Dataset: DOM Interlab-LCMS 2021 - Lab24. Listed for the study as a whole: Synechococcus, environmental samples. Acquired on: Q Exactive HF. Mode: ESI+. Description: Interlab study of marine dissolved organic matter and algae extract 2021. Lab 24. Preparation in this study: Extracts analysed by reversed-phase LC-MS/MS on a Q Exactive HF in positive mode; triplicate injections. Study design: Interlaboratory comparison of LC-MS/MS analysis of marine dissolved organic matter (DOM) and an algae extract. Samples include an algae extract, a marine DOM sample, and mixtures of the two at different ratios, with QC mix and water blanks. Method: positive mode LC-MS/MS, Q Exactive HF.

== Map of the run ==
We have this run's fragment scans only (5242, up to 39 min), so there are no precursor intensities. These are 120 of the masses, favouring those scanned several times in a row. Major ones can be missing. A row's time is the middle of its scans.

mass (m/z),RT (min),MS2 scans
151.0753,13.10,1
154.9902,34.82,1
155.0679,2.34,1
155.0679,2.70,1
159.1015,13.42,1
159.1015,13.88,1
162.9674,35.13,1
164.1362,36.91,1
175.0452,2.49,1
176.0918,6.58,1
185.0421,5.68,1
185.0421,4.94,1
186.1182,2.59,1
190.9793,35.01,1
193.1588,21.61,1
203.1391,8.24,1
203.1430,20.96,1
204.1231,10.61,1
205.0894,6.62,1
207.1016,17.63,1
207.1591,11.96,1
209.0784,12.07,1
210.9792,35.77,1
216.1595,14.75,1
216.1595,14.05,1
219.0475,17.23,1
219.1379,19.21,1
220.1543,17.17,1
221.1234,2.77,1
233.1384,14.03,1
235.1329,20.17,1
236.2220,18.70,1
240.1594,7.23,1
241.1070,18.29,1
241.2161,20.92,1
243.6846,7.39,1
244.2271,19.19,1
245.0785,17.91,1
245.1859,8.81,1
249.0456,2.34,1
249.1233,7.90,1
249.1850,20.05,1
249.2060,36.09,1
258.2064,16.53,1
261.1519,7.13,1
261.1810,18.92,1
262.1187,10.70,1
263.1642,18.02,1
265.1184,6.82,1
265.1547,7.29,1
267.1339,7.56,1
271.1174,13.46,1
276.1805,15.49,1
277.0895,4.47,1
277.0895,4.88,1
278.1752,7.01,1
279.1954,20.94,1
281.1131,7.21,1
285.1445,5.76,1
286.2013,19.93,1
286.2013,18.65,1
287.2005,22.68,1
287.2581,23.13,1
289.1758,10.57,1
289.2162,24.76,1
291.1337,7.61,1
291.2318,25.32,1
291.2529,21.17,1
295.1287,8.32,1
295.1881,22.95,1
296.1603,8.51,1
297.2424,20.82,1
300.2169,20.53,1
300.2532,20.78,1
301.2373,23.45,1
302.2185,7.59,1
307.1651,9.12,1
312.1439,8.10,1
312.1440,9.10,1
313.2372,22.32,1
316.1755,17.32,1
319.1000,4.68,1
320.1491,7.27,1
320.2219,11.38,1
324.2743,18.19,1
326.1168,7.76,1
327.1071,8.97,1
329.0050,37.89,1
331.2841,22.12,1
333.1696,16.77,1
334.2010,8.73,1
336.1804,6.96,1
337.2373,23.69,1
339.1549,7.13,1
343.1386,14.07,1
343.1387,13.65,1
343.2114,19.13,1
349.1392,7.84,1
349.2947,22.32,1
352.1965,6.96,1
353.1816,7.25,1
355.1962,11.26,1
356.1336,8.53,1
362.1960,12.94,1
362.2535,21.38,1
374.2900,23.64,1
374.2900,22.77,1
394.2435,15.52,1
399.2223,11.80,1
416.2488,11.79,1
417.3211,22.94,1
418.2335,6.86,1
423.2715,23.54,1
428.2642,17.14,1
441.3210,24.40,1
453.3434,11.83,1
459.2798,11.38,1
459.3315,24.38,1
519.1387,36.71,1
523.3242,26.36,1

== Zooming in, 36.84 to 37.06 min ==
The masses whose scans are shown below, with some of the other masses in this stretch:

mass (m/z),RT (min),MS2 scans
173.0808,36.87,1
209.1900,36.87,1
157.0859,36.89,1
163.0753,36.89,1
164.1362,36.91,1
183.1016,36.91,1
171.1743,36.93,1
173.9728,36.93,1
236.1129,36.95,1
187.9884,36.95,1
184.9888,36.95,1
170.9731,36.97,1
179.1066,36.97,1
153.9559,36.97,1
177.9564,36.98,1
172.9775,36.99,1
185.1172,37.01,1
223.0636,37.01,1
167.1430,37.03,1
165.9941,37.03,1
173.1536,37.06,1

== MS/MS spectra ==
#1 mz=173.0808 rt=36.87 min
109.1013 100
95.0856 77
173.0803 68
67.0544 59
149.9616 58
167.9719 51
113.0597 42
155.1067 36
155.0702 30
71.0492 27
Ion C8H13O4+, likely [M+H]+ of C8H12O4; structure open.
Peak assignments:
- 67.0544: C5H7+
- 71.0492: C4H7O+
- 95.0856: C7H11+ (loss of CH2O4)
- 113.0597: C6H9O2+ (loss of C2H4O2)
- 155.0702: C8H11O3+ (loss of H2O)
- 173.0803: C8H13O4+ (precursor)

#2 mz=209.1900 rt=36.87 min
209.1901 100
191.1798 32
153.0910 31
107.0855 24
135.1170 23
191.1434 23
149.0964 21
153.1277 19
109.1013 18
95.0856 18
Ion C14H25O+, likely [M+H]+ of C14H24O; structure open.
Peak assignments:
- 95.0856: C7H11+
- 107.0855: C8H11+
- 109.1013: C8H13+
- 135.1170: C10H15+ (loss of C4H10O)
- 153.1277: C10H17O+ (loss of C4H8)
- 191.1798: C14H23+ (loss of H2O)
- 209.1901: C14H25O+ (precursor)

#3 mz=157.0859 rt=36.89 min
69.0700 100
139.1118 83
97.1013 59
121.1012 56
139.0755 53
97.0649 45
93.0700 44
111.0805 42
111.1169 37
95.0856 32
Ion C8H13O3+, likely [M+H]+ of C8H12O3; structure open.
Peak assignments:
- 69.0700: C5H9+ (loss of C3H4O3)
- 93.0700: C7H9+ (loss of CH2O2 + H2O)
- 95.0856: C7H11+ (loss of CH2O3)
- 97.0649: C6H9O+ (loss of C2H4O2)
- 111.0805: C7H11O+ (loss of CH2O2)
- 139.0755: C8H11O2+ (loss of H2O)

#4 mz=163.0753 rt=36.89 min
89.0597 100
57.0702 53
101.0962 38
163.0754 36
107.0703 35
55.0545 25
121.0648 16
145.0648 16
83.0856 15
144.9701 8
Composition C10H11O2+; not identified further.

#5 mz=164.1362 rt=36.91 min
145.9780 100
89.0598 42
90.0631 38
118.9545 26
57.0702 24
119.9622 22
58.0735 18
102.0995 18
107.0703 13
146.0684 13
No annotation.

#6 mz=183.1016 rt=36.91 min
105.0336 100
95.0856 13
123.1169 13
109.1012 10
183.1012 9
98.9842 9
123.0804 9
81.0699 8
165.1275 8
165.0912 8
Ion C10H15O3+, likely [M+H]+ of C10H14O3; structure open.
Peak assignments:
- 81.0699: C6H9+
- 95.0856: C7H11+ (loss of C3H4O3)
- 105.0336: C7H5O+
- 109.1012: C8H13+ (loss of C2H2O3)
- 123.0804: C8H11O+ (loss of C2H4O2)
- 165.0912: C10H13O2+ (loss of H2O)
- 183.1012: C10H15O3+ (precursor)

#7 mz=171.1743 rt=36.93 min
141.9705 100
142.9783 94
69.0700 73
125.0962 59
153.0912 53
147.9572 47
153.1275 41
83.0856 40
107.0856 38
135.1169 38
Ion C11H23O+, likely [M+H]+ of C11H22O; structure open. Much of the strong signal is not assigned to this ion.

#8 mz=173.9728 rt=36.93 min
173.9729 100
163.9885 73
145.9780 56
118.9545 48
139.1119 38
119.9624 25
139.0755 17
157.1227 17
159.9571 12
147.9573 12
Reads as iron adduct ion (FeC4H5N3Na+).

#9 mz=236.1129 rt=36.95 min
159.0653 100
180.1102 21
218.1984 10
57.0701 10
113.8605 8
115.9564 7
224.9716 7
Tentatively triacetin, CC(=O)OCC(COC(C)=O)OC(C)=O or a related isomer (C9H14O6, [M+NH4]+).
Possible structures for C9H14O6 [M+NH4]+ (probability):
- triacetin, CC(=O)OCC(COC(C)=O)OC(C)=O 0.44
- 1,1-diacetyloxypropan-2-yl acetate, CC(=O)OC(C)C(OC(C)=O)OC(C)=O 0.08
- other 0.48
Peak assignments:
- 57.0701: C4H9+
- 159.0653: C7H11O4+ (loss of C2H7NO2)

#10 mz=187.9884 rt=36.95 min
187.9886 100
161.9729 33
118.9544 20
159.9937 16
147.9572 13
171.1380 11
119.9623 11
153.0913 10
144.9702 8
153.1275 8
Neutral losses: CO to 159.9937.

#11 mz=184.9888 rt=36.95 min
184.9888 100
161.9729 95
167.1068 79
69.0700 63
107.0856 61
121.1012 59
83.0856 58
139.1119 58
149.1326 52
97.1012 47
Not annotated.

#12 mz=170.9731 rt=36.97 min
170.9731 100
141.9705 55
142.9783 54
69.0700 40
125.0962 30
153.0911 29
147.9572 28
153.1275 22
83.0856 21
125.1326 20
Neutral losses: CO to 142.9783.

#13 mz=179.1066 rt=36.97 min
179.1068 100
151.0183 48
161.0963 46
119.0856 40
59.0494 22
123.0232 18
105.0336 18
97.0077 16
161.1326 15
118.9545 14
Ion C11H15O2+, likely [M+H]+ of C11H14O2; structure open.
Peak assignments:
- 59.0494: C3H7O+
- 105.0336: C7H5O+ (loss of C4H10O)
- 119.0856: C9H11+ (loss of C2H4O2)
- 161.0963: C11H13O+ (loss of H2O)
- 179.1068: C11H15O2+ (precursor)

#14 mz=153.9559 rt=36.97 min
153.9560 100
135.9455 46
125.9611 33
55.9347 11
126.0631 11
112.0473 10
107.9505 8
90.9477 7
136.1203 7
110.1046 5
Reads as iron adduct ion (FeCH6O5+).

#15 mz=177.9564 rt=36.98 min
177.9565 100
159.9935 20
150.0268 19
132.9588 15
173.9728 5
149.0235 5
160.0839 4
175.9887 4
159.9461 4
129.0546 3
Reads as iron adduct ion (FeC3H6O5+).

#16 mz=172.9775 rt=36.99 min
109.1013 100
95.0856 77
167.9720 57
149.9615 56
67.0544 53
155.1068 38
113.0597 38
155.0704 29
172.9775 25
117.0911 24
Unknown.

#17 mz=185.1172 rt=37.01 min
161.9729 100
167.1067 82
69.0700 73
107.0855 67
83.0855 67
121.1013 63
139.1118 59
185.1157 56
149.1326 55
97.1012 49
Neutral losses: H2O to 167.1067, CH2O2 to 139.1118, CH2O2 + H2O to 121.1013. Low-mass fragments fit 167.1067 C10H15O2+, 139.1118 C9H15O+, 121.1013 C9H13+, 107.0855 C8H11+, 97.1012 C7H13+, 83.0855 C6H11+, 69.0700 C5H9+.

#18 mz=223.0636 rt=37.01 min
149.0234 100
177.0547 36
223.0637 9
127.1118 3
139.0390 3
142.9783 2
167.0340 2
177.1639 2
Reads as calcium adduct ion (CaC10H15O3+).

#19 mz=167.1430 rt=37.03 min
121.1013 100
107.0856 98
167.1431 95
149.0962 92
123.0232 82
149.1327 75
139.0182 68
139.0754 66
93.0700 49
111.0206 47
Composition C11H19O+; not identified further.

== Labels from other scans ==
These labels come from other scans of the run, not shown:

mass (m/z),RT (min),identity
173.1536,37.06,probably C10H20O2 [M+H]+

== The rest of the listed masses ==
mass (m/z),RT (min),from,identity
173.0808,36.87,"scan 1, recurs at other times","probably C8H12O4 [M+H]+ (perhaps background, or a peak's tail)"
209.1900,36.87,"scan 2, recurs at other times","probably C14H24O [M+H]+ (perhaps background, or a peak's tail)"
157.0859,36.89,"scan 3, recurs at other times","probably C8H12O3 [M+H]+ (perhaps background, or a peak's tail)"
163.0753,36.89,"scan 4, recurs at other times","probably C10H11O2+ (perhaps background, or a peak's tail)"
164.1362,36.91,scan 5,unknown
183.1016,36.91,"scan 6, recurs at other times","probably C10H14O3 [M+H]+ (perhaps background, or a peak's tail)"
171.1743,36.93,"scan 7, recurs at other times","probably C11H22O [M+H]+ (the spectrum may be mixed) (perhaps background, or a peak's tail)"
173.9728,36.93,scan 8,probably an iron adduct ion
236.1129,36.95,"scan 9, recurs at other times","tentatively triacetin or an isomer, C9H14O6 [M+NH4]+ (perhaps background, or a peak's tail)"
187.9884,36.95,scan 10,unknown
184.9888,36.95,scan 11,unknown
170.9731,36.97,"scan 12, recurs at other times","unknown (perhaps background, or a peak's tail)"
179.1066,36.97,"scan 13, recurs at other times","probably C11H14O2 [M+H]+ (perhaps background, or a peak's tail)"
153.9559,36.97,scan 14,probably an iron adduct ion
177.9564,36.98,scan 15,probably an iron adduct ion
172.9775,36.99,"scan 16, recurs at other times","unknown (perhaps background, or a peak's tail)"
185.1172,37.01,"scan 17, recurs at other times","unknown (perhaps background, or a peak's tail)"
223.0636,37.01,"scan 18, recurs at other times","probably a calcium adduct ion (perhaps background, or a peak's tail)"
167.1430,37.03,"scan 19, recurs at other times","probably C11H19O+ (perhaps background, or a peak's tail)"
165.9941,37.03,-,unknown